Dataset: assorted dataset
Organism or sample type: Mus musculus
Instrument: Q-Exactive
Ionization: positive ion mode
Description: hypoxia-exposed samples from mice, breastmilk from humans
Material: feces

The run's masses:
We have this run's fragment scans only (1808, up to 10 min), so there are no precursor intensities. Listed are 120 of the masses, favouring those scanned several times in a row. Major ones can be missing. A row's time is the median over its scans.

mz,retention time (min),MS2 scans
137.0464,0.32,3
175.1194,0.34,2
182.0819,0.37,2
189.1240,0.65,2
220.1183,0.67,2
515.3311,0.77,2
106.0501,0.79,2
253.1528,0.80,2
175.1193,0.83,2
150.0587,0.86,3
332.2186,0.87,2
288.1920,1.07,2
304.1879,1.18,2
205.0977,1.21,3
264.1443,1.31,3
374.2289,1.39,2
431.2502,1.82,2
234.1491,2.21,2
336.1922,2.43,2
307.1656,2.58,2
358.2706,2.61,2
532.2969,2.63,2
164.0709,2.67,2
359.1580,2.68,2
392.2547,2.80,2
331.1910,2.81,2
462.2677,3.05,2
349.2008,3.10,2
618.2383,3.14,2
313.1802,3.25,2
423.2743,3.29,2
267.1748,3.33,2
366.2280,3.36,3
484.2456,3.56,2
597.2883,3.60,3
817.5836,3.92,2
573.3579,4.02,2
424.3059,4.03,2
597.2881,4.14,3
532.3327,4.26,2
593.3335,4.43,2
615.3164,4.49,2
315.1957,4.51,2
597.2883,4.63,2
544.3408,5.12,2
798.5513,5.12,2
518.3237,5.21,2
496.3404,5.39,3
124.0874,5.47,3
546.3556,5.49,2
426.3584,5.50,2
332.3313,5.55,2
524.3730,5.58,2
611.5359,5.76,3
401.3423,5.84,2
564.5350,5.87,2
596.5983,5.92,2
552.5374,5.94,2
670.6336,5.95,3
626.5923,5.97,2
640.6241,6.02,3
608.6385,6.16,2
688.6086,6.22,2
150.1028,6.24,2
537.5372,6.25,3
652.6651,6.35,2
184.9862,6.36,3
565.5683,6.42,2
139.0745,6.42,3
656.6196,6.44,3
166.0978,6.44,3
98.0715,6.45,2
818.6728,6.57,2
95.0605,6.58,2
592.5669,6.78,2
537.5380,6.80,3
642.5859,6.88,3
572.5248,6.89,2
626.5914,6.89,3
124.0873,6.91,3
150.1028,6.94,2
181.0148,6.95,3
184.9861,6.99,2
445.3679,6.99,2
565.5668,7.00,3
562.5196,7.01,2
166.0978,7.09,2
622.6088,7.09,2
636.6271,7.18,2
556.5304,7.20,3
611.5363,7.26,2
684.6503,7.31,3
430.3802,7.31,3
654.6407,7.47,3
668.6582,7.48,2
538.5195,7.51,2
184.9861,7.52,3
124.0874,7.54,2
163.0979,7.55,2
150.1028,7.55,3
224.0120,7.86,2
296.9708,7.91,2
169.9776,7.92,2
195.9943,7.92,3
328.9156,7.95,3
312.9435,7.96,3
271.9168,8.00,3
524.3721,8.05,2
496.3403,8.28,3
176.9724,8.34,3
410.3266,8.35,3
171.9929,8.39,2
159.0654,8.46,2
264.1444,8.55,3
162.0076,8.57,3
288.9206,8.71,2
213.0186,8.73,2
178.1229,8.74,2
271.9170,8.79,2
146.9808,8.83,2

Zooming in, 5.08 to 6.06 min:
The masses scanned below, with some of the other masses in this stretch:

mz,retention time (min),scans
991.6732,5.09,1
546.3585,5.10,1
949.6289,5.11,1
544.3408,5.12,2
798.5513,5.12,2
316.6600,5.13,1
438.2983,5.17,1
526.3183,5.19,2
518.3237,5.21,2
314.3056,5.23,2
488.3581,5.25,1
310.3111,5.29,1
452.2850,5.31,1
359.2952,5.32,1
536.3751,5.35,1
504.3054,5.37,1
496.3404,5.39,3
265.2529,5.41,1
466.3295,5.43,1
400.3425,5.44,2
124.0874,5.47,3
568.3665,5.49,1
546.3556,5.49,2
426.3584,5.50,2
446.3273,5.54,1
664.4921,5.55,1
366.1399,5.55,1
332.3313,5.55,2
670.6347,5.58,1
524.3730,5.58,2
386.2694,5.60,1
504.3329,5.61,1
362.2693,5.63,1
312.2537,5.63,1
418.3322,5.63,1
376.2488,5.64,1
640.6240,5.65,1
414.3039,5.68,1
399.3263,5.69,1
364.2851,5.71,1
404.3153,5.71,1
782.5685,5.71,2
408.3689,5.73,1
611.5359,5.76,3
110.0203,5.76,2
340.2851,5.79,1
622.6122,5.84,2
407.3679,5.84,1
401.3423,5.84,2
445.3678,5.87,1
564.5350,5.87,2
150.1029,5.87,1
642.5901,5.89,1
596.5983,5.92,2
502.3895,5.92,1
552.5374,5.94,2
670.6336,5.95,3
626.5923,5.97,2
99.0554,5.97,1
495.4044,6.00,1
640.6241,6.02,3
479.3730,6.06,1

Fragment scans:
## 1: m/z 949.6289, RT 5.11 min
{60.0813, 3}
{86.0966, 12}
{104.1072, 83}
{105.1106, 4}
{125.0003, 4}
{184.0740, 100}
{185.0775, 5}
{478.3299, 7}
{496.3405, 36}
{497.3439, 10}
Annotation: Fragments with one fitting formula: 104.1072 C5H14NO+, 86.0966 C5H12N+. Formula: undetermined. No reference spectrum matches.

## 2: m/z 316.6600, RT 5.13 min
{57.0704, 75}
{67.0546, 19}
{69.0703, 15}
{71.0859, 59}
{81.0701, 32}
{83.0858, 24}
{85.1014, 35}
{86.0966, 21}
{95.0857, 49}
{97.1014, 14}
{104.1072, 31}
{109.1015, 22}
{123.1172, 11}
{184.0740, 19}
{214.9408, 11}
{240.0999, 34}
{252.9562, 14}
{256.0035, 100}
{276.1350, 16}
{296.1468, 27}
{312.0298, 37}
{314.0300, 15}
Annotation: Fragments with one fitting formula: 109.1015 C8H13+, 104.1072 C5H14NO+, 97.1014 C7H13+, 95.0857 C7H11+, 86.0966 C5H12N+, 85.1014 C6H13+, 83.0858 C6H11+, 81.0701 C6H9+, 71.0859 C5H11+, 69.0703 C5H9+, 67.0546 C5H7+, 57.0704 C4H9+. Formula: undetermined. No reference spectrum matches.

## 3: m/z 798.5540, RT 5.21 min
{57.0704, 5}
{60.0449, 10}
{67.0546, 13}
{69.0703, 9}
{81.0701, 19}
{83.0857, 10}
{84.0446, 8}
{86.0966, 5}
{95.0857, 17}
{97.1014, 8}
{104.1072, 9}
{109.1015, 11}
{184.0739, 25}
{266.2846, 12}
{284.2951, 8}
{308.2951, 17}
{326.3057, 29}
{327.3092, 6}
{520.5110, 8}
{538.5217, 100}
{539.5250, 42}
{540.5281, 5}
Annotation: Fragments with one fitting formula: 109.1015 C8H13+, 104.1072 C5H14NO+, 97.1014 C7H13+, 95.0857 C7H11+, 86.0966 C5H12N+, 84.0446 C4H6NO+, 83.0857 C6H11+, 81.0701 C6H9+, 69.0703 C5H9+, 67.0546 C5H7+, 60.0449 C2H6NO+. Formula: undetermined. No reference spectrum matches.

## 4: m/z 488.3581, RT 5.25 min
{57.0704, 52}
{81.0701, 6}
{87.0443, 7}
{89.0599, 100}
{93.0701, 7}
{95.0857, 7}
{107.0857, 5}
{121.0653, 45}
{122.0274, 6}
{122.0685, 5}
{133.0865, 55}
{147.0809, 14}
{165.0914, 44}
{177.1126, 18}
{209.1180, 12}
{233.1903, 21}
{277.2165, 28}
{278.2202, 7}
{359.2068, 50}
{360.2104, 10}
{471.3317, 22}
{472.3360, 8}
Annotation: [M+NH4]+ of C26H46O7, probably CC(C)(C)CC(C)(C)c1ccc(OCCOCCOCCOCCOCCOCCO)cc1. Likely class: Benzene and substituted derivatives.
Peak formulas, by exact mass:
  57.0704 C4H9+ (piece *C(C)(C)C)
  81.0701 C6H9+
  87.0443 C4H7O2+
  93.0701 C7H9+
  95.0857 C7H11+
  107.0857 C8H11+
  121.0653 C8H9O+
  147.0809 C10H11O+
  165.0914 C10H13O2+
  209.1180 C12H17O3+
  233.1903 C16H25O+ (piece *CCOc1ccc(C(C)(C)CC(C)(C)C)cc1)
  359.2068 C18H31O7+ (piece *c1ccc(OCCOCCOCCOCCOCCOCCO)cc1)
  471.3317 C26H47O7+
Structure candidates for C26H46O7 [M+NH4]+, most likely first:
  77% CC(C)(C)CC(C)(C)c1ccc(OCCOCCOCCOCCOCCOCCO)cc1
  23% something else

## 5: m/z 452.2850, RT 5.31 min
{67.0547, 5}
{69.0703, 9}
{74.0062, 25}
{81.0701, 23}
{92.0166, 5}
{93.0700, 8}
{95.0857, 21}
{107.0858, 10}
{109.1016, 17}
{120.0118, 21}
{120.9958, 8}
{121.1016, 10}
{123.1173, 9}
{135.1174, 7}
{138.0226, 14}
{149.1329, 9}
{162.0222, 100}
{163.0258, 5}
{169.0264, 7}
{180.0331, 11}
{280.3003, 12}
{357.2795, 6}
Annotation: Tentatively CC(=O)NC(CS(=O)CC=C(C)CCC=C(C)CCC=C(C)CCC=C(C)C)C(=O)O (C25H41NO4S, [M+H]+).
Peak formulas, by exact mass:
  67.0547 C5H7+
  69.0703 C5H9+
  74.0062 C2H4NS+
  81.0701 C6H9+
  92.0166 C2H6NOS+
  93.0700 C7H9+
  95.0857 C7H11+
  107.0858 C8H11+
  109.1016 C8H13+
  120.0118 C3H6NO2S+
  120.9958 C3H5O3S+
  121.1016 C9H13+
  123.1173 C9H15+
  135.1174 C10H15+
  138.0226 C3H8NO3S+
  149.1329 C11H17+
  162.0222 C5H8NO3S+
  180.0331 C5H10NO4S+
  280.3003 C19H38N+
  357.2795 C24H37O2+
Structure candidates for C25H41NO4S [M+H]+, most likely first:
  52% CC(=O)NC(CS(=O)CC=C(C)CCC=C(C)CCC=C(C)CCC=C(C)C)C(=O)O
  48% something else

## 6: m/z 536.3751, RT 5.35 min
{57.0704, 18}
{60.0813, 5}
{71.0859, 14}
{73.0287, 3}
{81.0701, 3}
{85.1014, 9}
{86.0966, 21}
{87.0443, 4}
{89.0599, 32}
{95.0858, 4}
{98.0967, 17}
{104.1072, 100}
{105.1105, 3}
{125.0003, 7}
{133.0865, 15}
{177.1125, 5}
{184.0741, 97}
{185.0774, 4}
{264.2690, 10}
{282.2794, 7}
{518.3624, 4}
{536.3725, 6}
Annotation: Fragments with one fitting formula: 133.0865 C6H13O3+, 104.1072 C5H14NO+, 98.0967 C6H12N+, 89.0599 C4H9O2+, 86.0966 C5H12N+, 85.1014 C6H13+, 71.0859 C5H11+, 60.0813 C3H10N+, 57.0704 C4H9+. Formula: undetermined. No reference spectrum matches.

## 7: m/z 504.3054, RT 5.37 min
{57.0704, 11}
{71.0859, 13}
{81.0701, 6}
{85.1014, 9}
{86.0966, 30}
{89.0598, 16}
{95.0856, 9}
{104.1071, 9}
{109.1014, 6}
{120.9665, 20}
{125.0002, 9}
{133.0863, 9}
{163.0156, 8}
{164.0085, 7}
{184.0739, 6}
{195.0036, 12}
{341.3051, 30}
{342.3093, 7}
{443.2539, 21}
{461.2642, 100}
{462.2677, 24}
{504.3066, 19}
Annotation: Probably LPE 18:0, C23H48NO7P, as [M+Na]+.
Peak formulas, by exact mass:
  57.0704 C4H9+
  71.0859 C5H11+
  81.0701 C6H9+
  85.1014 C6H13+
  86.0966 C5H12N+
  89.0598 C4H9O2+
  95.0856 C7H11+
  104.1071 C5H14NO+
  109.1014 C8H13+
  133.0863 C6H13O3+
  164.0085 C2H8NNaO4P+
  195.0036 C3H9NaO6P+
  341.3051 C21H41O3+
  443.2539 C21H41NaO6P+
  461.2642 C21H43NaO7P+
  504.3066 C23H48NNaO7P+ (precursor)

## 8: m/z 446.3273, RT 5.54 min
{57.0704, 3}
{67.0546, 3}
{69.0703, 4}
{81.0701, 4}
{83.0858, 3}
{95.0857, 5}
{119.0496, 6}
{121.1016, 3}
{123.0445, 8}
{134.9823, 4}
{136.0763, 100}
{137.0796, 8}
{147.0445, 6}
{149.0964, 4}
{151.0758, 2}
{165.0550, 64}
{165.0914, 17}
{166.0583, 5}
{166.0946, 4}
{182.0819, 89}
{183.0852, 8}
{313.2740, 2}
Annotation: Composition C27H44NO4+; not identified further. Likely class: Carboxylic acids and derivatives.
Peak formulas, by exact mass:
  81.0701 C6H9+
  95.0857 C7H11+
  119.0496 C8H7O+
  123.0445 C7H7O2+
  136.0763 C8H10NO+
  147.0445 C9H7O2+
  165.0550 C9H9O3+
  165.0914 C10H13O2+
  182.0819 C9H12NO3+

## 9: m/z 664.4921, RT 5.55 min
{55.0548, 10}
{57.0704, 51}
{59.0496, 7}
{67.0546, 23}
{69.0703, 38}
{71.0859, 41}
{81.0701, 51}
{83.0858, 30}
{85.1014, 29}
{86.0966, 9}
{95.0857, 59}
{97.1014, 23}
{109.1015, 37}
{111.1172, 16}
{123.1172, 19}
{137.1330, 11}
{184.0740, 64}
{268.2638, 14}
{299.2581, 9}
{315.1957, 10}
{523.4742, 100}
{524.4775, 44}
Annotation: Composition C35H71NO8P+; not identified further. Likely class: Glycerophospholipids.
Peak formulas, by exact mass:
  55.0548 C4H7+
  57.0704 C4H9+
  59.0496 C3H7O+
  67.0546 C5H7+
  69.0703 C5H9+
  71.0859 C5H11+
  81.0701 C6H9+
  83.0858 C6H11+
  85.1014 C6H13+
  86.0966 C5H12N+
  95.0857 C7H11+
  97.1014 C7H13+
  109.1015 C8H13+
  111.1172 C8H15+
  123.1172 C9H15+
  137.1330 C10H17+
  184.0740 C5H15NO4P+
  268.2638 C17H34NO+
  299.2581 C18H35O3+
  315.1957 C20H27O3+
  523.4742 C33H63O4+

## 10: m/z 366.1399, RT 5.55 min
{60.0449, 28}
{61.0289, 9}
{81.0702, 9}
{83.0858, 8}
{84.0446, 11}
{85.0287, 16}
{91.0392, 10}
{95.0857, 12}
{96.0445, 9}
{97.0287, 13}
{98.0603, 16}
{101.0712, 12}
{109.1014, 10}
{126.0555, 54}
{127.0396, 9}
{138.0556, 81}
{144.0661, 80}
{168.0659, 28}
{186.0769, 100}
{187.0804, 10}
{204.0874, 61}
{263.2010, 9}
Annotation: Composition C14H24NO10+; not identified further. Likely class: Organooxygen compounds.
Peak formulas, by exact mass:
  60.0449 C2H6NO+
  61.0289 C2H5O2+
  81.0702 C6H9+
  83.0858 C6H11+
  84.0446 C4H6NO+
  85.0287 C4H5O2+
  91.0392 C3H7O3+
  95.0857 C7H11+
  96.0445 C5H6NO+
  97.0287 C5H5O2+
  98.0603 C5H8NO+
  109.1014 C8H13+
  126.0555 C6H8NO2+
  127.0396 C6H7O3+
  138.0556 C7H8NO2+
  144.0661 C6H10NO3+
  168.0659 C8H10NO3+
  186.0769 C8H12NO4+
  204.0874 C8H14NO5+

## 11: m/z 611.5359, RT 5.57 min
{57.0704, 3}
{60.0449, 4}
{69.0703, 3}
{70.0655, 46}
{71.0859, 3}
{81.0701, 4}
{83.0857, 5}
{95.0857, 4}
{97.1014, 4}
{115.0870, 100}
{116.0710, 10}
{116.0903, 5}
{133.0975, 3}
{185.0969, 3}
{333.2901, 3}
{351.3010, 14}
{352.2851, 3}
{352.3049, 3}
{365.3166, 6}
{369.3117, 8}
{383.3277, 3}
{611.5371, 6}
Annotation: Level 3: related to the [M+H]+ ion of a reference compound, CCCCCCCCCCCCCCC(=O)OC(CCCCCCC)CCCCCCC(=O)NC(CCCN)C(=O)O, with +CH2 (+14.0157 Da). So [M+H]+ of C36H70N2O5. Treat the relationship as a lead only.
Peak formulas, by exact mass:
  70.0655 C4H8N+
  115.0870 C5H11N2O+
  116.0710 C5H10NO2+
  133.0975 C5H13N2O2+
  333.2901 C21H37N2O+
  351.3010 C21H39N2O2+
  352.2851 C21H38NO3+
  365.3166 C22H41N2O2+
  369.3117 C21H41N2O3+
  383.3277 C22H43N2O3+
  611.5371 C36H71N2O5+ (precursor)

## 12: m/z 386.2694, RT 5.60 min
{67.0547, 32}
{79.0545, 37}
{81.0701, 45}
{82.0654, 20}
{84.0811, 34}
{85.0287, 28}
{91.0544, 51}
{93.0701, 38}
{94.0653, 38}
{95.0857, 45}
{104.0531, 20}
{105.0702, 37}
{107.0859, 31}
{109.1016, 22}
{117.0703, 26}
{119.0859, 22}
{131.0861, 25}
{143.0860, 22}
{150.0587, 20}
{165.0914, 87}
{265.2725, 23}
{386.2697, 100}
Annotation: Best ion formula, uncertain: C24H36NO3+.
Peak formulas, by exact mass:
  67.0547 C5H7+
  79.0545 C6H7+
  81.0701 C6H9+
  82.0654 C5H8N+
  84.0811 C5H10N+
  85.0287 C4H5O2+
  91.0544 C7H7+
  93.0701 C7H9+
  94.0653 C6H8N+
  95.0857 C7H11+
  105.0702 C8H9+
  107.0859 C8H11+
  109.1016 C8H13+
  117.0703 C9H9+
  119.0859 C9H11+
  131.0861 C10H11+
  143.0860 C11H11+
  165.0914 C10H13O2+
  386.2697 C24H36NO3+ (precursor)

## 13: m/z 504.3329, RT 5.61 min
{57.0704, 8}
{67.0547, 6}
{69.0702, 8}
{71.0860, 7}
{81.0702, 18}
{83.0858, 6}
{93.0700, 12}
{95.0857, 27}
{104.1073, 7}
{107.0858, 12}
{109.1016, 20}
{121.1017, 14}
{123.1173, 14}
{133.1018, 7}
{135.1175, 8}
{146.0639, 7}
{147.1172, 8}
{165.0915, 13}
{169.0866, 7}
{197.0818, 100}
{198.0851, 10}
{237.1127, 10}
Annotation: Composition C29H46NO6+; not identified further.
Peak formulas, by exact mass:
  57.0704 C4H9+
  67.0547 C5H7+
  69.0702 C5H9+
  71.0860 C5H11+
  81.0702 C6H9+
  83.0858 C6H11+
  93.0700 C7H9+
  95.0857 C7H11+
  107.0858 C8H11+
  109.1016 C8H13+
  121.1017 C9H13+
  123.1173 C9H15+
  133.1018 C10H13+
  135.1175 C10H15+
  147.1172 C11H15+
  165.0915 C10H13O2+
  169.0866 C9H13O3+
  197.0818 C10H13O4+
  237.1127 C13H17O4+

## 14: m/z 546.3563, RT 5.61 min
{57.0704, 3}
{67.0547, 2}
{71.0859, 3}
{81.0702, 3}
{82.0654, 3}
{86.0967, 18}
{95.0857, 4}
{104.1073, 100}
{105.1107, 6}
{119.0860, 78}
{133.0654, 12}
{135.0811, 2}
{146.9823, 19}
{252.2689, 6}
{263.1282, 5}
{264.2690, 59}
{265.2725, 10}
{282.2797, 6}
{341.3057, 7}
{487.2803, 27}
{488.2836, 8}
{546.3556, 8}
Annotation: Tentatively the lipid LPC 18:0 (C26H54NO7P, [M+Na]+).
Peak formulas, by exact mass:
  86.0967 C5H12N+
  104.1073 C5H14NO+
  119.0860 C9H11+
  133.0654 C9H9O+
  146.9823 C2H5NaO4P+
  252.2689 C17H34N+
  263.1282 C15H19O4+
  264.2690 C18H34N+
  282.2797 C18H36NO+
  341.3057 C21H41O3+
  487.2803 C23H45NaO7P+
  546.3556 C26H54NNaO7P+ (precursor)

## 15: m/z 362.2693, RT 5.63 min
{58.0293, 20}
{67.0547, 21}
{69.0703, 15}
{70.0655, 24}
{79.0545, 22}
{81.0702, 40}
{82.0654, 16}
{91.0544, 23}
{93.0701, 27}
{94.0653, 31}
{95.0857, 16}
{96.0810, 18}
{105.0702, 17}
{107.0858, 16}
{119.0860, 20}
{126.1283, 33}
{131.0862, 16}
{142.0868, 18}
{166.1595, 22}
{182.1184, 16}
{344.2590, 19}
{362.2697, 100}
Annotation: Composition C22H36NO3+; not identified further.
Peak formulas, by exact mass:
  58.0293 C2H4NO+
  67.0547 C5H7+
  69.0703 C5H9+
  70.0655 C4H8N+
  79.0545 C6H7+
  81.0702 C6H9+
  82.0654 C5H8N+
  91.0544 C7H7+
  93.0701 C7H9+
  94.0653 C6H8N+
  95.0857 C7H11+
  96.0810 C6H10N+
  105.0702 C8H9+
  107.0858 C8H11+
  119.0860 C9H11+
  126.1283 C8H16N+
  131.0862 C10H11+
  142.0868 C7H12NO2+
  166.1595 C11H20N+
  182.1184 C10H16NO2+
  344.2590 C22H34NO2+
  362.2697 C22H36NO3+ (precursor)

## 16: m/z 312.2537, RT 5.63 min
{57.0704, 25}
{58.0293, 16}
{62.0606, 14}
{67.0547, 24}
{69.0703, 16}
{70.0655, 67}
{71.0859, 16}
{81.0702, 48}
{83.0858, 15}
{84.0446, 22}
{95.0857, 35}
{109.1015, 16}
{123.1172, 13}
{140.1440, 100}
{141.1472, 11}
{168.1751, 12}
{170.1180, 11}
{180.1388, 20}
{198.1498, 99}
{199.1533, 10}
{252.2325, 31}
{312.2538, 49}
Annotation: Best ion formula, uncertain: C18H34NO3+.
Peak formulas, by exact mass:
  57.0704 C4H9+
  58.0293 C2H4NO+
  62.0606 C2H8NO+
  67.0547 C5H7+
  69.0703 C5H9+
  70.0655 C4H8N+
  71.0859 C5H11+
  81.0702 C6H9+
  83.0858 C6H11+
  84.0446 C4H6NO+
  95.0857 C7H11+
  109.1015 C8H13+
  123.1172 C9H15+
  140.1440 C9H18N+
  168.1751 C11H22N+
  170.1180 C9H16NO2+
  180.1388 C11H18NO+
  198.1498 C11H20NO2+
  252.2325 C16H30NO+
  312.2538 C18H34NO3+ (precursor)

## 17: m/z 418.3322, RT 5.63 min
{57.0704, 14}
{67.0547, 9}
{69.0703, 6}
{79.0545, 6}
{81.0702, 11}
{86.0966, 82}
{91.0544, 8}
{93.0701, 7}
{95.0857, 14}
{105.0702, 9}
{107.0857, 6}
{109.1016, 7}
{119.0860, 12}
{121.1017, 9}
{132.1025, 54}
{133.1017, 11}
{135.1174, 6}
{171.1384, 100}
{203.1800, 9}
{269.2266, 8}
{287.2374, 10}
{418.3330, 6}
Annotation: Probably FA 20:4 amide of leucine, C26H43NO3, as [M+H]+.
Peak formulas, by exact mass:
  57.0704 C4H9+
  67.0547 C5H7+
  69.0703 C5H9+
  79.0545 C6H7+
  81.0702 C6H9+
  86.0966 C5H12N+
  91.0544 C7H7+
  93.0701 C7H9+
  95.0857 C7H11+
  105.0702 C8H9+
  107.0857 C8H11+
  109.1016 C8H13+
  119.0860 C9H11+
  121.1017 C9H13+
  132.1025 C6H14NO2+
  133.1017 C10H13+
  135.1174 C10H15+
  171.1384 C10H19O2+
  203.1800 C15H23+
  269.2266 C20H29+
  287.2374 C20H31O+
  418.3330 C26H44NO3+ (precursor)

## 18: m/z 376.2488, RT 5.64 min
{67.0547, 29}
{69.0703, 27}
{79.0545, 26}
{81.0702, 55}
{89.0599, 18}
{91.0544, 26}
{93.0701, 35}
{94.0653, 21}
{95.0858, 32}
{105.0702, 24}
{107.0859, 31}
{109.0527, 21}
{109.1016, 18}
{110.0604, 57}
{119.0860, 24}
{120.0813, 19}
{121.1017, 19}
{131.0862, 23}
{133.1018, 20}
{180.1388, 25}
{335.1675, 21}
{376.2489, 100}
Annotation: Composition C22H34NO4+; not identified further.
Peak formulas, by exact mass:
  67.0547 C5H7+
  69.0703 C5H9+
  79.0545 C6H7+
  81.0702 C6H9+
  91.0544 C7H7+
  93.0701 C7H9+
  94.0653 C6H8N+
  95.0858 C7H11+
  105.0702 C8H9+
  107.0859 C8H11+
  109.0527 C6H7NO+•
  109.1016 C8H13+
  110.0604 C6H8NO+
  119.0860 C9H11+
  120.0813 C8H10N+
  121.1017 C9H13+
  131.0862 C10H11+
  133.1018 C10H13+
  180.1388 C11H18NO+
  376.2489 C22H34NO4+ (precursor)

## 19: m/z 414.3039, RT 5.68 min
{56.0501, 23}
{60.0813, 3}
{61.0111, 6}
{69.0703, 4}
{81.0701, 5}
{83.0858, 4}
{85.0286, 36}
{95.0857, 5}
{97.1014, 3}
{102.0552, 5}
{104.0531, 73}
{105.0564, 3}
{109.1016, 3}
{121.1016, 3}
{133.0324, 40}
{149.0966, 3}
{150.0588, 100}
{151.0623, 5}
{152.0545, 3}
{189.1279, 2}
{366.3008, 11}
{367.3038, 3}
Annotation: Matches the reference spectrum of FA 18:1 amide of methionine: C23H43NO3S, ion [M+H]+. Belongs to N-acyl amide.
Peak formulas, by exact mass:
  56.0501 C3H6N+
  61.0111 C2H5S+
  69.0703 C5H9+
  81.0701 C6H9+
  83.0858 C6H11+
  85.0286 C4H5O2+
  95.0857 C7H11+
  97.1014 C7H13+
  102.0552 C4H8NO2+
  104.0531 C4H10NS+
  109.1016 C8H13+
  121.1016 C9H13+
  133.0324 C5H9O2S+
  150.0588 C5H12NO2S+
  366.3008 C22H40NO3+

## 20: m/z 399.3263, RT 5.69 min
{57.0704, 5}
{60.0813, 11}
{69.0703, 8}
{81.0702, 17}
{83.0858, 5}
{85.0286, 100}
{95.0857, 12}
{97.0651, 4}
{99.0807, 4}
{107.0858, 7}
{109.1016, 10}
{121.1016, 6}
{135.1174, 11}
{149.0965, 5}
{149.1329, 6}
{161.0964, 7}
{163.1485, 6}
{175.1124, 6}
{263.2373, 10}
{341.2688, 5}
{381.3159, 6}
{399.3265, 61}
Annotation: Composition C27H43O2+; not identified further. Likely class: Steroids and steroid derivatives.
Peak formulas, by exact mass:
  57.0704 C4H9+
  69.0703 C5H9+
  81.0702 C6H9+
  83.0858 C6H11+
  85.0286 C4H5O2+
  95.0857 C7H11+
  97.0651 C6H9O+
  99.0807 C6H11O+
  107.0858 C8H11+
  109.1016 C8H13+
  121.1016 C9H13+
  135.1174 C10H15+
  149.0965 C10H13O+
  149.1329 C11H17+
  161.0964 C11H13O+
  163.1485 C12H19+
  175.1124 C12H15O+
  263.2373 C18H31O+
  381.3159 C27H41O+
  399.3265 C27H43O2+ (precursor)

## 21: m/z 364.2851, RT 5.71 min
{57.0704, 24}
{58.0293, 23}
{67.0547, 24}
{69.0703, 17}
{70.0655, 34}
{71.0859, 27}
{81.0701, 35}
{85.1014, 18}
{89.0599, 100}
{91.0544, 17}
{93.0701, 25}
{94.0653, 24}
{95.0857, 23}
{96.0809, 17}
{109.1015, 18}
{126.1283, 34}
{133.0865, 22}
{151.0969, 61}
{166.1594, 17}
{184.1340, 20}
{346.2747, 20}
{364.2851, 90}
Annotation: Composition C22H38NO3+; not identified further.
Peak formulas, by exact mass:
  57.0704 C4H9+
  58.0293 C2H4NO+
  67.0547 C5H7+
  69.0703 C5H9+
  70.0655 C4H8N+
  71.0859 C5H11+
  81.0701 C6H9+
  85.1014 C6H13+
  91.0544 C7H7+
  93.0701 C7H9+
  94.0653 C6H8N+
  95.0857 C7H11+
  96.0809 C6H10N+
  109.1015 C8H13+
  126.1283 C8H16N+
  166.1594 C11H20N+
  184.1340 C10H18NO2+
  346.2747 C22H36NO2+
  364.2851 C22H38NO3+ (precursor)

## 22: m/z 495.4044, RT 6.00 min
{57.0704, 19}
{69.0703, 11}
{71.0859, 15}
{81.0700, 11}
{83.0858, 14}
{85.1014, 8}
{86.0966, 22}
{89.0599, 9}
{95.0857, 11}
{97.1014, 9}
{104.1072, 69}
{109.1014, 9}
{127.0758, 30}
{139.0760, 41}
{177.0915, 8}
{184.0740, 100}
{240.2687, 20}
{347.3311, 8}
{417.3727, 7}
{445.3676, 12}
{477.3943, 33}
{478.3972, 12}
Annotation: Losses from the precursor: H2O to 477.3943. Fragments with one fitting formula: 139.0760 C8H11O2+, 127.0758 C7H11O2+, 109.1014 C8H13+, 104.1072 C5H14NO+, 97.1014 C7H13+, 95.0857 C7H11+, 89.0599 C4H9O2+, 86.0966 C5H12N+, 85.1014 C6H13+, 83.0858 C6H11+, 81.0700 C6H9+, 71.0859 C5H11+, 69.0703 C5H9+, 57.0704 C4H9+. Formula: undetermined. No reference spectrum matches.

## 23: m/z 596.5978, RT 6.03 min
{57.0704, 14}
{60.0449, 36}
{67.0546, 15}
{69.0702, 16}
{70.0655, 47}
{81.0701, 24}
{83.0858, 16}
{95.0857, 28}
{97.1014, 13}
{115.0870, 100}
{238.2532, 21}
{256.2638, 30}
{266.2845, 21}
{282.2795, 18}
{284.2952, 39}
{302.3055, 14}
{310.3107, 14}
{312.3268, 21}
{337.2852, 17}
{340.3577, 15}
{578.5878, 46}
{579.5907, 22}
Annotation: Composition C38H78NO3+; not identified further. Likely class: Sphingolipids.
Peak formulas, by exact mass:
  57.0704 C4H9+
  60.0449 C2H6NO+
  67.0546 C5H7+
  69.0702 C5H9+
  70.0655 C4H8N+
  81.0701 C6H9+
  83.0858 C6H11+
  95.0857 C7H11+
  97.1014 C7H13+
  238.2532 C16H32N+
  256.2638 C16H34NO+
  266.2845 C18H36N+
  282.2795 C18H36NO+
  284.2952 C18H38NO+
  302.3055 C18H40NO2+
  310.3107 C20H40NO+
  312.3268 C20H42NO+
  340.3577 C22H46NO+
  578.5878 C38H76NO2+

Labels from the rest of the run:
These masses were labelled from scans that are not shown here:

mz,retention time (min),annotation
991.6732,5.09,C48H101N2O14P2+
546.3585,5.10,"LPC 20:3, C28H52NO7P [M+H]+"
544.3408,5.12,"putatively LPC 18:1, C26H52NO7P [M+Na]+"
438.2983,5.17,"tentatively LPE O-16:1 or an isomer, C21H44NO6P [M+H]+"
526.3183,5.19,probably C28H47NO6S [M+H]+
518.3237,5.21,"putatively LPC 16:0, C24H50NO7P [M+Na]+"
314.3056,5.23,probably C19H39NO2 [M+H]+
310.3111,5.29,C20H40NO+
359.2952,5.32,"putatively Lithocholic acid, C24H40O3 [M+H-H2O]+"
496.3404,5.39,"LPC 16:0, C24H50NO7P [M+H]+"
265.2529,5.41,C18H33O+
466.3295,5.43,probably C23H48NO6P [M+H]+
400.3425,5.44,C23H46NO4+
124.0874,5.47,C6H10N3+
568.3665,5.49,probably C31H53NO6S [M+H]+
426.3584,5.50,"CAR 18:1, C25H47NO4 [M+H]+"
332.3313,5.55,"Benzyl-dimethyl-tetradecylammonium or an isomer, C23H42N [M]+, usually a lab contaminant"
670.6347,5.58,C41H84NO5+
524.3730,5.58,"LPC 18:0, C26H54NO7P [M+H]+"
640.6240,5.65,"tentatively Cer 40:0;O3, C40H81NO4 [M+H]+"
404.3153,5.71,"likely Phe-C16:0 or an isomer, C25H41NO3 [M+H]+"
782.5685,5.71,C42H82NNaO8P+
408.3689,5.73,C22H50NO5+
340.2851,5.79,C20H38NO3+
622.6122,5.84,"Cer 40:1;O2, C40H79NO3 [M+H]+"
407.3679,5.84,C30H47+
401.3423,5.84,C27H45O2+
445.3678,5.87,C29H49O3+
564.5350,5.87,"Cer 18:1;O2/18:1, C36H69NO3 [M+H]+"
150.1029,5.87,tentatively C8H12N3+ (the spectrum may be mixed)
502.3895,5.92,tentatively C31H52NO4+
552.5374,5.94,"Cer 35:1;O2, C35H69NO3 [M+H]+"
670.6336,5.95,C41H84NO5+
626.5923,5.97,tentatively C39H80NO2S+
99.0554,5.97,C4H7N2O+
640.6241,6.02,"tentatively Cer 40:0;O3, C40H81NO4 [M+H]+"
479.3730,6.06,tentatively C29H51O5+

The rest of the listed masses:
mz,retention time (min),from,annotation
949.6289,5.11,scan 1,not assigned
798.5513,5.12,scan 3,not assigned
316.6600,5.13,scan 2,not assigned
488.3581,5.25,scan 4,"likely CC(C)(C)CC(C)(C)c1ccc(OCCOCCOCCOCCOCCOCCO)cc1, C26H46O7 [M+NH4]+, usually a lab contaminant"
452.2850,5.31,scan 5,"tentatively CC(=O)NC(CS(=O)CC=C(C)CCC=C(C)CCC=C(C)CCC=C(C)C)C(=O)O, C25H41NO4S [M+H]+"
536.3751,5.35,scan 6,not assigned
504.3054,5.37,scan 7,"likely LPE 18:0, C23H48NO7P [M+Na]+"
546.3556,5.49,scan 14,"tentatively LPC 18:0, C26H54NO7P [M+Na]+"
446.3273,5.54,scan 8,C27H44NO4+
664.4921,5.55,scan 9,C35H71NO8P+
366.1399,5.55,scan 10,C14H24NO10+
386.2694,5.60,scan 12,tentatively C24H36NO3+
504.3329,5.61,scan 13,C29H46NO6+
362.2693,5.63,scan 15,C22H36NO3+
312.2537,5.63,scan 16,tentatively C18H34NO3+
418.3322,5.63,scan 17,"likely FA 20:4 amide of leucine, C26H43NO3 [M+H]+"
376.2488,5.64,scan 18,C22H34NO4+
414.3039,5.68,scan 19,"putatively FA 18:1 amide of methionine, C23H43NO3S [M+H]+"
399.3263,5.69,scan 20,C27H43O2+
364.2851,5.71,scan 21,C22H38NO3+
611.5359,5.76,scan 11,probably C36H70N2O5 [M+H]+
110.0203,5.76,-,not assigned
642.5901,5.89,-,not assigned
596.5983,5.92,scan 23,C38H78NO3+
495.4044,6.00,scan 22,not assigned